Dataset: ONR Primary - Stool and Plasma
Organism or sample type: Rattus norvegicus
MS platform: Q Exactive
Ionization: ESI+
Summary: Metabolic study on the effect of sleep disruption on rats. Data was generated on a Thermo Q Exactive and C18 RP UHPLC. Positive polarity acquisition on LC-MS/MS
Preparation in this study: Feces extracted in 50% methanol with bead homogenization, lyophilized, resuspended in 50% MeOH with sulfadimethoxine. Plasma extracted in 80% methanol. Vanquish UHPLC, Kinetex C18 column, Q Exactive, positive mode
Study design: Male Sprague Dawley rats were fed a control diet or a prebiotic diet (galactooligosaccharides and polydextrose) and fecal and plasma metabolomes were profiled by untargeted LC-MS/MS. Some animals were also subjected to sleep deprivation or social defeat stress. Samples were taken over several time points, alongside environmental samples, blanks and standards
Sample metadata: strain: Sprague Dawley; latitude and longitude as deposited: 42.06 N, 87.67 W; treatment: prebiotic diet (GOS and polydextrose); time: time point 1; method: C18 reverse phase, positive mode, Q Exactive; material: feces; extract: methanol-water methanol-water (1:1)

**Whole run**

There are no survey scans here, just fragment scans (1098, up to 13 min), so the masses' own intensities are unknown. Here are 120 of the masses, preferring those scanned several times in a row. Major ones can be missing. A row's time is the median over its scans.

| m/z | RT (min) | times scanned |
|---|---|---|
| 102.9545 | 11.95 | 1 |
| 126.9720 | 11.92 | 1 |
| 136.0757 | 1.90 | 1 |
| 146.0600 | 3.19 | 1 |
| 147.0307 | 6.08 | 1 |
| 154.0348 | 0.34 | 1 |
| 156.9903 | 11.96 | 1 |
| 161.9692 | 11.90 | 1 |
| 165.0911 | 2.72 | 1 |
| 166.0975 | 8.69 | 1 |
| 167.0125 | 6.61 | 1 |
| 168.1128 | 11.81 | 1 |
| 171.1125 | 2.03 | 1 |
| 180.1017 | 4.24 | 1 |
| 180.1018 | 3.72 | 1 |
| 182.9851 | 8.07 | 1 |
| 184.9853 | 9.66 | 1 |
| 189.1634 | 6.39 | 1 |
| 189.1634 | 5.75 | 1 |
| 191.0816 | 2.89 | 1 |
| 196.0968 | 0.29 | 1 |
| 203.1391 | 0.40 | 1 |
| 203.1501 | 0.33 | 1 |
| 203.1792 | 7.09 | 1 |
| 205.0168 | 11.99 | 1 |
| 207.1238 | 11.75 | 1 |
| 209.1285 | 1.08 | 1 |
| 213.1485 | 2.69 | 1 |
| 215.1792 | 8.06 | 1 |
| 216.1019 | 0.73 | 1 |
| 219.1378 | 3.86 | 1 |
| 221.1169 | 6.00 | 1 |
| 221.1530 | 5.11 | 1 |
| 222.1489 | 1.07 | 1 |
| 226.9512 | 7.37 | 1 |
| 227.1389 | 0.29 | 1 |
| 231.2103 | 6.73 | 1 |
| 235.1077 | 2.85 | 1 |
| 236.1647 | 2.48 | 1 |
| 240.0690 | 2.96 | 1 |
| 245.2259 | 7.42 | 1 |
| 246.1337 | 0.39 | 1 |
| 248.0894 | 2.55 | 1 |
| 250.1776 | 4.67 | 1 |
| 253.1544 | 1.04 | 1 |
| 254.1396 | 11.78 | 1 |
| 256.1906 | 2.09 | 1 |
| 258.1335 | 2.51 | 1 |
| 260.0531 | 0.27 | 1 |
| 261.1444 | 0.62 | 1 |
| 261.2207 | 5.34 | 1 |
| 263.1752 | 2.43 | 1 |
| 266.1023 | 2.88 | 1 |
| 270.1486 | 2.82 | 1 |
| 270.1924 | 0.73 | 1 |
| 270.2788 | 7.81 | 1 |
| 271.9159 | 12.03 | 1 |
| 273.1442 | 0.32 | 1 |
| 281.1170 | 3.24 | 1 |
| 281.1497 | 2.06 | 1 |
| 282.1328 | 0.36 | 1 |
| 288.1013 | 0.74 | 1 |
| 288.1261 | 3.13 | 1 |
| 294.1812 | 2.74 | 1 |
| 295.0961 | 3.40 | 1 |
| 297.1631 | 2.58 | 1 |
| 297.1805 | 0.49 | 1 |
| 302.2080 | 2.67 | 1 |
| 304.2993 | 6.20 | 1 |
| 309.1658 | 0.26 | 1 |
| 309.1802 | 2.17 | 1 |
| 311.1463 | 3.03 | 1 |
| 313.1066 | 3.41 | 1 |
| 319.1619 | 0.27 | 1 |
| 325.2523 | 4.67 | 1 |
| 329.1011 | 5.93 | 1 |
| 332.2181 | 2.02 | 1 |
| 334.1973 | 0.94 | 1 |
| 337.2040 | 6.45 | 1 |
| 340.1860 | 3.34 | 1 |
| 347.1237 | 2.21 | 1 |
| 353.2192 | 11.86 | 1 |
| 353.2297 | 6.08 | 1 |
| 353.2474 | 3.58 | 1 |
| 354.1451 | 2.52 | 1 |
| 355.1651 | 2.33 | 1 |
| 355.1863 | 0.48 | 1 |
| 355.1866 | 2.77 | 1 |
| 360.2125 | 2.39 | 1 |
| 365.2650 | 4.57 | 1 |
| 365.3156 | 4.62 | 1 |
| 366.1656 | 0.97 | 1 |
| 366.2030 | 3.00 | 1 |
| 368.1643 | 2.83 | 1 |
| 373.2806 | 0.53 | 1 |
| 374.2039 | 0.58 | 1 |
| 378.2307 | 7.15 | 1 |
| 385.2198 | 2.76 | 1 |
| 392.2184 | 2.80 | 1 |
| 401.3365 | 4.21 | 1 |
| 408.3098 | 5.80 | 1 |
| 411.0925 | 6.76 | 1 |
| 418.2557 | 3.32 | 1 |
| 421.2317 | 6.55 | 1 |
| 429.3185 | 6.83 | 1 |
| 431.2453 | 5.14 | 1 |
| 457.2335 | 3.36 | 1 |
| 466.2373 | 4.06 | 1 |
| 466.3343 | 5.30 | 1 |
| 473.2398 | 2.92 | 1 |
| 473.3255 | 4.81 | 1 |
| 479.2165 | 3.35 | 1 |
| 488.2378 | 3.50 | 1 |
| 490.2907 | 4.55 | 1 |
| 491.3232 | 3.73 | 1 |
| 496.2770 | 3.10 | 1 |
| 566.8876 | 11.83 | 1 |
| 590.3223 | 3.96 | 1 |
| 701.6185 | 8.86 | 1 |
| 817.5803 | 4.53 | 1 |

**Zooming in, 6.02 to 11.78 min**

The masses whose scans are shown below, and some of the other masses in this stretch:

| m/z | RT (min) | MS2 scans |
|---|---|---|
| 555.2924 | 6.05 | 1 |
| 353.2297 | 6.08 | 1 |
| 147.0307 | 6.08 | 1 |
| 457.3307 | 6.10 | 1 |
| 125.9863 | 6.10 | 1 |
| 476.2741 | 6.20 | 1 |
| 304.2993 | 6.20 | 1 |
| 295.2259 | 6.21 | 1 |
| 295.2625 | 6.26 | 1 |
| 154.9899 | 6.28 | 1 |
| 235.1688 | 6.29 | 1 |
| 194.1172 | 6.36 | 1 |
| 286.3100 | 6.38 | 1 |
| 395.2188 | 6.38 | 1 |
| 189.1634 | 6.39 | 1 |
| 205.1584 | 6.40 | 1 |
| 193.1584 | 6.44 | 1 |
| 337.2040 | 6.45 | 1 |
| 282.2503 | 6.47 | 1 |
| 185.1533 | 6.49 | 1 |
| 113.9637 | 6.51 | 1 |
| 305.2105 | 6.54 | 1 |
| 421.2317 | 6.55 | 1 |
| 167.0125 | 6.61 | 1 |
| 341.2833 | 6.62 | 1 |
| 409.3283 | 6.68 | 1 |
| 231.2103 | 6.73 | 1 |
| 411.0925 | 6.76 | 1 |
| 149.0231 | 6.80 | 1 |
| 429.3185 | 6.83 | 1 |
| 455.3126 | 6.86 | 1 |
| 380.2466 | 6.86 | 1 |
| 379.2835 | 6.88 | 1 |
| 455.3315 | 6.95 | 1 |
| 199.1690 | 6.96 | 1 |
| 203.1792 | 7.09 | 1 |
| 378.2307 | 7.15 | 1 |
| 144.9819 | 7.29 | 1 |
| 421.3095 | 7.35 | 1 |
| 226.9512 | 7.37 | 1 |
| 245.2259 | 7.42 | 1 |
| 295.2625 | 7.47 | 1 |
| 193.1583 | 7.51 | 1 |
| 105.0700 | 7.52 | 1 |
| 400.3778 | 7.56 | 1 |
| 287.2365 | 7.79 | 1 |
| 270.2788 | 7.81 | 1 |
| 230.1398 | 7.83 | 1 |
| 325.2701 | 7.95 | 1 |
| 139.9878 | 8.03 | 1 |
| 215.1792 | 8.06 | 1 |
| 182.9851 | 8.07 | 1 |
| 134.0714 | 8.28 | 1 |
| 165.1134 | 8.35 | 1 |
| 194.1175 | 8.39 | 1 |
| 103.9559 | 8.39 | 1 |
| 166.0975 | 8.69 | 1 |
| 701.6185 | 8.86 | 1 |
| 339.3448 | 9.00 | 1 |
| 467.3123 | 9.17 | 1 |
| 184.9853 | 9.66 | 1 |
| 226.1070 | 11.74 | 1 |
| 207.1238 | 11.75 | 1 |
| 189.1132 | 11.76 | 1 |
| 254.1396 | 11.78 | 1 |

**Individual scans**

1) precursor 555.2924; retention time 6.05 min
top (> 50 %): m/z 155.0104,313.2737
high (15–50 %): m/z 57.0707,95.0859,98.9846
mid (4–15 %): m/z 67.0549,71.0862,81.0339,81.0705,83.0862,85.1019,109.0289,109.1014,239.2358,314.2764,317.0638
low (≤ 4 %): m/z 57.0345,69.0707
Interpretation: Likely the lipid LPI 16:0 (C25H49O12P, [M+H-H2O]+). Confidence 0.82.
Assigned peaks:
  317.0638 C9H18O10P+
  313.2737 C19H37O3+
  155.0104 C3H8O5P+
  109.1014 C8H13+
  109.0289 C6H5O2+
  98.9846 H4O4P+
  95.0859 C7H11+
  85.1019 C6H13+
  83.0862 C6H11+
  81.0705 C6H9+
  81.0339 C5H5O+
  71.0862 C5H11+
  67.0549 C5H7+
  57.0707 C4H9+

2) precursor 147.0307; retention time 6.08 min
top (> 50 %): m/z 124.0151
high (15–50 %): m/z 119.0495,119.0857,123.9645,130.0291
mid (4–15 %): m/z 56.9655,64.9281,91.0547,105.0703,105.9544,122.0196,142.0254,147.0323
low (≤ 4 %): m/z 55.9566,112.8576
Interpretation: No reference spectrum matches. Formula: undetermined.

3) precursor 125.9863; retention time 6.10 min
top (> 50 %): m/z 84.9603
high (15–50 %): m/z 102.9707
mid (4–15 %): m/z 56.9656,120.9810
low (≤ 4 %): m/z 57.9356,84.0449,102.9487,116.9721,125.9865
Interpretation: Likely calcium adduct ion: CaC3H4NO2+. Confidence 0.65.

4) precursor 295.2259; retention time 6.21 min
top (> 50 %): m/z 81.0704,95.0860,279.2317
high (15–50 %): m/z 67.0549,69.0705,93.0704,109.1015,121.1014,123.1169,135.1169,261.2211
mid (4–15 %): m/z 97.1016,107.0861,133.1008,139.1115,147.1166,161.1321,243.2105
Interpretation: Ion formula C18H31O3+; adduct and structure open. Confidence 1.00.
Assigned peaks:
  161.1321 C12H17+
  147.1166 C11H15+
  139.1115 C9H15O+
  135.1169 C10H15+
  133.1008 C10H13+
  123.1169 C9H15+
  121.1014 C9H13+
  109.1015 C8H13+
  107.0861 C8H11+
  97.1016 C7H13+
  95.0860 C7H11+
  93.0704 C7H9+
  81.0704 C6H9+
  69.0705 C5H9+
  67.0549 C5H7+

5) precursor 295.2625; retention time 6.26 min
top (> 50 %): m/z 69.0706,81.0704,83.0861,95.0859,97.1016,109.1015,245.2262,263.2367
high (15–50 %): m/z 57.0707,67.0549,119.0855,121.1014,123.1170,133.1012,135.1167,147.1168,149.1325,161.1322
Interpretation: Tentatively the lipid FA 18:1;O methyl ester (C19H36O3, [M+H-H2O]+). Confidence 0.66.
Assigned peaks:
  263.2367 C18H31O+ loss of CH4O
  245.2262 C18H29+
  161.1322 C12H17+
  149.1325 C11H17+
  147.1168 C11H15+
  135.1167 C10H15+
  133.1012 C10H13+
  123.1170 C9H15+
  121.1014 C9H13+
  119.0855 C9H11+
  109.1015 C8H13+
  97.1016 C7H13+
  95.0859 C7H11+
  83.0861 C6H11+
  81.0704 C6H9+
  69.0706 C5H9+
  67.0549 C5H7+
  57.0707 C4H9+

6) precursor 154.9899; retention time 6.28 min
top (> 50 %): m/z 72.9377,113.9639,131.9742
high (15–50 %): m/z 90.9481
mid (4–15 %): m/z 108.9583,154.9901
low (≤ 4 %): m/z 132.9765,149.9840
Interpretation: Reads as inorganic or metal-containing ion. Confidence 0.80.

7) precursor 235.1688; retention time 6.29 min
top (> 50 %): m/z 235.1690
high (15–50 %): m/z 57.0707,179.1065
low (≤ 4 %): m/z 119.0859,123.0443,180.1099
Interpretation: Likely 3,5-Ditert-butyl-4-hydroxybenzaldehyde, CC(C)(C)c1cc(C=O)cc(C(C)(C)C)c1O (C15H22O2, [M+H]+). Confidence 0.88.
Structure candidates for C15H22O2 [M+H]+, most likely first:
  0.88 3,5-Ditert-butyl-4-hydroxybenzaldehyde, CC(C)(C)c1cc(C=O)cc(C(C)(C)C)c1O
  0.06 3,5-Di-tert-butylsalicylaldehyde, CC(C)(C)c1cc(C=O)c(O)c(C(C)(C)C)c1
  0.06 something else
Assigned peaks:
  235.1690 C15H23O2+ precursor
  179.1065 C11H15O2+ from *c1cc(C=O)cc(C(C)(C)C)c1O
  123.0443 C7H7O2+
  119.0859 C9H11+
  57.0707 C4H9+ from *C(C)(C)C

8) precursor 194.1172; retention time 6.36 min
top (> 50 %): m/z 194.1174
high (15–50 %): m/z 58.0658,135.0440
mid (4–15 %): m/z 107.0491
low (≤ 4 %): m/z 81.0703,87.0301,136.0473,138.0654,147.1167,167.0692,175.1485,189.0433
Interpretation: [M]+ of C11H16NO2; best candidate, uncertain: (4-carboxyphenyl)methyl-trimethylazanium, C[N+](C)(C)Cc1ccc(C(=O)O)cc1. Confidence 0.56.
Structure candidates for C11H16NO2 [M]+, most likely first:
  0.56 (4-carboxyphenyl)methyl-trimethylazanium, C[N+](C)(C)Cc1ccc(C(=O)O)cc1
  0.06 (3-carboxyphenyl)methyl-trimethylazanium, C[N+](C)(C)Cc1cccc(C(=O)O)c1
  0.38 something else
Assigned peaks:
  194.1174 C11H16NO2+ precursor
  135.0440 C8H7O2+ loss of C3H9N
  107.0491 C7H7O+ loss of C4H9NO
  58.0658 C3H8N+

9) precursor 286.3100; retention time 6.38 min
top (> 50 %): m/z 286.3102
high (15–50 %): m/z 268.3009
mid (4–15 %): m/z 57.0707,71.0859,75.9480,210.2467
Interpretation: Ion C18H40NO+, likely [M+H]+ of C18H39NO; structure open. Confidence 0.89.
Assigned peaks:
  286.3102 C18H40NO+ precursor
  268.3009 C18H38N+ loss of H2O
  71.0859 C5H11+
  57.0707 C4H9+

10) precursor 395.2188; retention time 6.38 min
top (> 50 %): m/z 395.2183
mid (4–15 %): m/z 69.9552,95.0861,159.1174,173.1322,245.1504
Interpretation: Ion C23H32NaO4+, likely [M+Na]+ of C23H32O4; structure open. Confidence 0.76.
Structure candidates for C23H32O4 [M+Na]+, most likely first:
  0.12 CC(=O)OC1CCC2(C)C3CCC4(C)C(C(C)=O)=CCC4C3CC3OC32C1 (in silico)
  0.09 CC(=O)C12OC1CC1C3CC=C4C(CCC(O)C4(C)C)C3(C)C(=O)CC12C
  0.79 something else
Assigned peaks:
  395.2183 C23H32NaO4+ precursor
  173.1322 C13H17+
  159.1174 C12H15+
  95.0861 C7H11+

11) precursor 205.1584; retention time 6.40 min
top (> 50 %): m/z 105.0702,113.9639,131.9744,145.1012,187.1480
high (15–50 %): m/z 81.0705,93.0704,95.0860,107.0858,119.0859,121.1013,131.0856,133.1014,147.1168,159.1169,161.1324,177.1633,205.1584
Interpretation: Ion formula C14H21O+; adduct and structure open. Confidence 1.00.
Assigned peaks:
  205.1584 C14H21O+ precursor
  187.1480 C14H19+ loss of H2O
  177.1633 C13H21+ loss of CO
  161.1324 C12H17+ loss of C2H4O
  159.1169 C12H15+ loss of C2H6O
  147.1168 C11H15+ loss of C3H6O
  145.1012 C11H13+ loss of C3H8O
  133.1014 C10H13+ loss of C4H8O
  131.0856 C10H11+ loss of C4H10O
  121.1013 C9H13+ loss of C5H8O
  119.0859 C9H11+ loss of C5H10O
  107.0858 C8H11+ loss of C6H10O
  105.0702 C8H9+
  95.0860 C7H11+
  93.0704 C7H9+
  81.0705 C6H9+

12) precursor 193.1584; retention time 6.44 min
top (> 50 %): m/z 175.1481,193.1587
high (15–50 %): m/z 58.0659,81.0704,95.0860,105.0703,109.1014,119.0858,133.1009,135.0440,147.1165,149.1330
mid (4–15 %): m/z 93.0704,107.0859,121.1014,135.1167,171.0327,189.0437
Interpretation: Ion C13H21O+, likely [M+H]+ of C13H20O; structure open. Confidence 0.80.
Assigned peaks:
  193.1587 C13H21O+ precursor
  175.1481 C13H19+ loss of H2O
  149.1330 C11H17+ loss of C2H4O
  147.1165 C11H15+ loss of C2H6O
  135.1167 C10H15+ loss of C3H6O
  133.1009 C10H13+ loss of C3H8O
  121.1014 C9H13+ loss of C4H8O
  119.0858 C9H11+ loss of C4H10O
  109.1014 C8H13+ loss of C5H8O
  107.0859 C8H11+ loss of C5H10O
  105.0703 C8H9+ loss of C5H12O
  95.0860 C7H11+ loss of C6H10O
  93.0704 C7H9+
  81.0704 C6H9+

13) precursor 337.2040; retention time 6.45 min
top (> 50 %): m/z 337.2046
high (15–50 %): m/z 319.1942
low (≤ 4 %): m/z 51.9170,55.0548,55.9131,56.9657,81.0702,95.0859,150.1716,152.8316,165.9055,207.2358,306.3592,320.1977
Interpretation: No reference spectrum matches. Ranked ion formulas (unconfirmed): C16H33O5S+ 0.29; C19H30ClN2O+ 0.08. Precursor loses H2O to 319.1942. Fragments with one fitting formula: 81.0702 C6H9+, 55.0548 C4H7+.

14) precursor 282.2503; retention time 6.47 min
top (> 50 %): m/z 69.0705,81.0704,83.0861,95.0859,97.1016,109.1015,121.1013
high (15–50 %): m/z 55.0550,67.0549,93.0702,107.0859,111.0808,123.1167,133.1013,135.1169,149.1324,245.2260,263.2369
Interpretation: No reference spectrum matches. Formula: undetermined. Fragments with one fitting formula: 81.0704 C6H9+, 69.0705 C5H9+, 67.0549 C5H7+, 55.0550 C4H7+.

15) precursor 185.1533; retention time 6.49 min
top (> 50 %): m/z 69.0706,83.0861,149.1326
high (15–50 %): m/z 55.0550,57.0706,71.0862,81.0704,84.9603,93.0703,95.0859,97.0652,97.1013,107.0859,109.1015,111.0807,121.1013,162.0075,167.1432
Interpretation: [M+H]+ of C11H20O2; probably delta-Undecalactone, CCCCCCC1CCCC(=O)O1 or a near isomer. Confidence 0.79.
Structure candidates, most likely first:
  0.31 delta-Undecalactone, CCCCCCC1CCCC(=O)O1 as [M+H]+
  0.06 11-hydroxyundecanoic acid, O=C(O)CCCCCCCCCCO as [M+H-H2O]+
  0.04 CCCCCCC1(C)CCC(=O)O1 as [M+H]+
  0.59 something else
Assigned peaks:
  167.1432 C11H19O+ loss of H2O
  149.1326 C11H17+ loss of 2 H2O
  121.1013 C9H13+
  111.0807 C7H11O+ loss of C4H10O
  109.1015 C8H13+ loss of C3H8O2
  107.0859 C8H11+
  97.1013 C7H13+ loss of C4H8O2
  97.0652 C6H9O+ loss of C5H12O
  95.0859 C7H11+ loss of C4H10O2
  93.0703 C7H9+
  83.0861 C6H11+
  81.0704 C6H9+
  71.0862 C5H11+
  69.0706 C5H9+
  57.0706 C4H9+
  55.0550 C4H7+

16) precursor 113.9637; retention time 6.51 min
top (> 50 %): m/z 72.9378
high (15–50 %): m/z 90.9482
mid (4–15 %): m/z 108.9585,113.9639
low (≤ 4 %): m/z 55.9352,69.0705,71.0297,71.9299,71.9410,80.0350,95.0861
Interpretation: Likely iron adduct ion: FeC2H4NO+. Confidence 0.97.

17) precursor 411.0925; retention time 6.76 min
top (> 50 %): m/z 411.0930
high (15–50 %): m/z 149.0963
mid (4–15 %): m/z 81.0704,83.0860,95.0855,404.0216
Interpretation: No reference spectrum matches. Ranked ion formulas (unconfirmed): C18H19O11+ 0.50; C19H15N4O7+ 0.16. Top candidate: [M+H]+ of C18H18O11. If C18H19O11+: assigned ions: 149.0963 C10H13O+, 95.0855 C7H11+, 83.0860 C6H11+, 81.0704 C6H9+.

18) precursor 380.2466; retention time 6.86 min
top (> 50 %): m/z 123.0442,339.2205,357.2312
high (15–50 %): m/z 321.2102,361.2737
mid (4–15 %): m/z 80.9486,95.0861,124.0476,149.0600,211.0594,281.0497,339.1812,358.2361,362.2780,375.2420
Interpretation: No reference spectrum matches. Formula: undetermined. Fragments with one fitting formula: 123.0442 C7H7O2+, 95.0861 C7H11+.

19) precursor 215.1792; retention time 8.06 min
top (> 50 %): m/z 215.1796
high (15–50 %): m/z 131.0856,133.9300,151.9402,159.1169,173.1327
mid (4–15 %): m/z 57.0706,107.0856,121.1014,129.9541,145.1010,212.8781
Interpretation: Ion formula C16H23+; adduct and structure open. Confidence 1.00.
Assigned peaks:
  215.1796 C16H23+ precursor
  173.1327 C13H17+ loss of C3H6
  159.1169 C12H15+ loss of C4H8
  145.1010 C11H13+ loss of C5H10
  131.0856 C10H11+ loss of C6H12
  121.1014 C9H13+ loss of C7H10
  107.0856 C8H11+
  57.0706 C4H9+

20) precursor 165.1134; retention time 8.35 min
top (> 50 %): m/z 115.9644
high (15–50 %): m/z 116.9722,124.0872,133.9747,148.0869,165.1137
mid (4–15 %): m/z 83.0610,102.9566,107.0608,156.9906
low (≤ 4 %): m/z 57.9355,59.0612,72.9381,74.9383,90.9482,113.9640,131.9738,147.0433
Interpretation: Tentative composition C8H13N4+. This scan alone may not settle the call. Much of the strong signal is not assigned to this ion.

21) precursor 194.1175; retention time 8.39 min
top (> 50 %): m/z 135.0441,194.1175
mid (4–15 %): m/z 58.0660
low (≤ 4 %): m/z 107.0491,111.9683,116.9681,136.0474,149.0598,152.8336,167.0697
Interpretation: [M]+ of C11H16NO2; best candidate, uncertain: (4-carboxyphenyl)methyl-trimethylazanium, C[N+](C)(C)Cc1ccc(C(=O)O)cc1. Confidence 0.57.
Structure candidates for C11H16NO2 [M]+, most likely first:
  0.57 (4-carboxyphenyl)methyl-trimethylazanium, C[N+](C)(C)Cc1ccc(C(=O)O)cc1
  0.06 (3-carboxyphenyl)methyl-trimethylazanium, C[N+](C)(C)Cc1cccc(C(=O)O)c1
  0.37 something else
Assigned peaks:
  194.1175 C11H16NO2+ precursor
  149.0598 C9H9O2+ loss of C2H7N
  135.0441 C8H7O2+ loss of C3H9N
  107.0491 C7H7O+ loss of C4H9NO
  58.0660 C3H8N+

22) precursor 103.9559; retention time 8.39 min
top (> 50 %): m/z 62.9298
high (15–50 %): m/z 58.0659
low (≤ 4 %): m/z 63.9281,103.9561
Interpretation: Reads as inorganic or metal-containing ion. This scan alone may not settle the call. Confidence 0.76.

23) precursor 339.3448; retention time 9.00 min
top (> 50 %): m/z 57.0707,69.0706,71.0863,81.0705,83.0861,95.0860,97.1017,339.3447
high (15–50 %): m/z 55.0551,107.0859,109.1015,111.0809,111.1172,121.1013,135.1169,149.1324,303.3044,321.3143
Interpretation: Tentatively the lipid FA 22:1 amide (C22H43NO, [M+H]+). What was isolated is the M+1 isotope of that ion. Confidence 0.85.

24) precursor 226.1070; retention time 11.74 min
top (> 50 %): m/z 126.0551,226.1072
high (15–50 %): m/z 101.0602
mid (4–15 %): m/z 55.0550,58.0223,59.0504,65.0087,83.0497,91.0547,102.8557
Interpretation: Tentative composition C11H16NO4+. Confidence 0.63.
Structure candidates for C11H15NO4 [M+H]+, most likely first:
  0.18 5-(3-hydroxy-2-methyl-4-oxo-1-pyridinyl)pentanoic acid, Cc1c(O)c(=O)ccn1CCCCC(=O)O
  0.82 something else
Assigned peaks:
  226.1072 C11H16NO4+ precursor
  126.0551 C6H8NO2+
  101.0602 C5H9O2+
  91.0547 C7H7+
  83.0497 C5H7O+
  55.0550 C4H7+

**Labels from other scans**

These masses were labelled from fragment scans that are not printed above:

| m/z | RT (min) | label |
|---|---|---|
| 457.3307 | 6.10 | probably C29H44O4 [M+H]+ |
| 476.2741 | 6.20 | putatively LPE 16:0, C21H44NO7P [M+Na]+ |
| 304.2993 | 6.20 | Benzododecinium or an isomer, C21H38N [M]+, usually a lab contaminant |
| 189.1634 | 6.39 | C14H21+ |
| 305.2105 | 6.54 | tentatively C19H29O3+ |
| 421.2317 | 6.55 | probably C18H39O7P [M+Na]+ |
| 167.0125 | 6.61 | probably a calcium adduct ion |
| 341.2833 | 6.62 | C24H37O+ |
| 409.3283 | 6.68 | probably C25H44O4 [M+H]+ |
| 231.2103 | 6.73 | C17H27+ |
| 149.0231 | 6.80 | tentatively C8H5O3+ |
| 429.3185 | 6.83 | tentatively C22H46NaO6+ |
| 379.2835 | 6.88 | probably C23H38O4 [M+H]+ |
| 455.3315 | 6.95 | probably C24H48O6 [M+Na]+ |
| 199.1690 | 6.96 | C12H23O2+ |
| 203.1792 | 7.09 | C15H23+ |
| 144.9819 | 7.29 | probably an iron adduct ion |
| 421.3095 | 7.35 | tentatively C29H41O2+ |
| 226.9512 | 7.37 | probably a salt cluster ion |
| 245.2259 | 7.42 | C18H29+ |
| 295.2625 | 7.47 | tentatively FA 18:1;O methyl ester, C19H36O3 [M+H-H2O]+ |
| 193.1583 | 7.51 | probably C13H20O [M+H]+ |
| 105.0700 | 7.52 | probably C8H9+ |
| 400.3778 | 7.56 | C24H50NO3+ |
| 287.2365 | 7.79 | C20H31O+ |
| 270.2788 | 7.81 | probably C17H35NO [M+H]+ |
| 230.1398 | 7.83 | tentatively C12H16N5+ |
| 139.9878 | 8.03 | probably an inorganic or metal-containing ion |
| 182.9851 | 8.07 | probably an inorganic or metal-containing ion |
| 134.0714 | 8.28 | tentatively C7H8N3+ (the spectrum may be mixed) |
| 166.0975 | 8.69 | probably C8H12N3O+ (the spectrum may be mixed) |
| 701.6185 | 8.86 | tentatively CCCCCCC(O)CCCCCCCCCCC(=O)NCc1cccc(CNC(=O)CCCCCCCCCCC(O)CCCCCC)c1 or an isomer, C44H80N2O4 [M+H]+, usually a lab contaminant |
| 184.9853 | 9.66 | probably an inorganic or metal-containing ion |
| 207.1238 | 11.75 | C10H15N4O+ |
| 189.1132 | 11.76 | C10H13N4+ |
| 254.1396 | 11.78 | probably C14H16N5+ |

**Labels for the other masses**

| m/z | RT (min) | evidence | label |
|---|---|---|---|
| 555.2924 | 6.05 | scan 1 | likely LPI 16:0, C25H49O12P [M+H-H2O]+ |
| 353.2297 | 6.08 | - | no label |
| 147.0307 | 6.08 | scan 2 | no label |
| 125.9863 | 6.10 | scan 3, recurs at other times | probably a calcium adduct ion (perhaps background, or a peak's tail) |
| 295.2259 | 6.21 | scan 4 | C18H31O3+ |
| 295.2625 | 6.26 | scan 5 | tentatively FA 18:1;O methyl ester, C19H36O3 [M+H-H2O]+ |
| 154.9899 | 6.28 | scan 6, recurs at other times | probably an inorganic or metal-containing ion (perhaps background, or a peak's tail) |
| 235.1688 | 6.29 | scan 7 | likely 3,5-Ditert-butyl-4-hydroxybenzaldehyde, C15H22O2 [M+H]+, usually a lab contaminant |
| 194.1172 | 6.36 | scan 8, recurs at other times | tentatively (4-carboxyphenyl)methyl-trimethylazanium, C11H16NO2 [M]+, usually a lab contaminant (perhaps background, or a peak's tail) |
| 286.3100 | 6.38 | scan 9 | probably C18H39NO [M+H]+ |
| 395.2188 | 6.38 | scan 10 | probably C23H32O4 [M+Na]+ |
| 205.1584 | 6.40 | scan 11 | C14H21O+ |
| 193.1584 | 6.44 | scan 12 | probably C13H20O [M+H]+ |
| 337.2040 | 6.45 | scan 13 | no label |
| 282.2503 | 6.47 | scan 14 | no label |
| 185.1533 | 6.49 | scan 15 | likely delta-Undecalactone or an isomer, C11H20O2 [M+H]+ |
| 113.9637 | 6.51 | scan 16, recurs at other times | probably an iron adduct ion (perhaps background, or a peak's tail) |
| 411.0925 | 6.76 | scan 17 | no label |
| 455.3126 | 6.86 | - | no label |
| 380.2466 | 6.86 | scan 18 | no label |
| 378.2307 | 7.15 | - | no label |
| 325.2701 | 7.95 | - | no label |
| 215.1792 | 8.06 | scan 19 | C16H23+ |
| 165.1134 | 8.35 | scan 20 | tentatively C8H13N4+ (the spectrum may be mixed) |
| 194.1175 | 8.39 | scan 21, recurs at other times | tentatively (4-carboxyphenyl)methyl-trimethylazanium, C11H16NO2 [M]+, usually a lab contaminant (perhaps background, or a peak's tail) |
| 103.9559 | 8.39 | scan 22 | probably an inorganic or metal-containing ion |
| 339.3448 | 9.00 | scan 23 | perhaps an isotope peak of C22H44NO+ |
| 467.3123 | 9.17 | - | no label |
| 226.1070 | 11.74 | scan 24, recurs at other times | tentatively C11H16NO4+ (perhaps background, or a peak's tail) |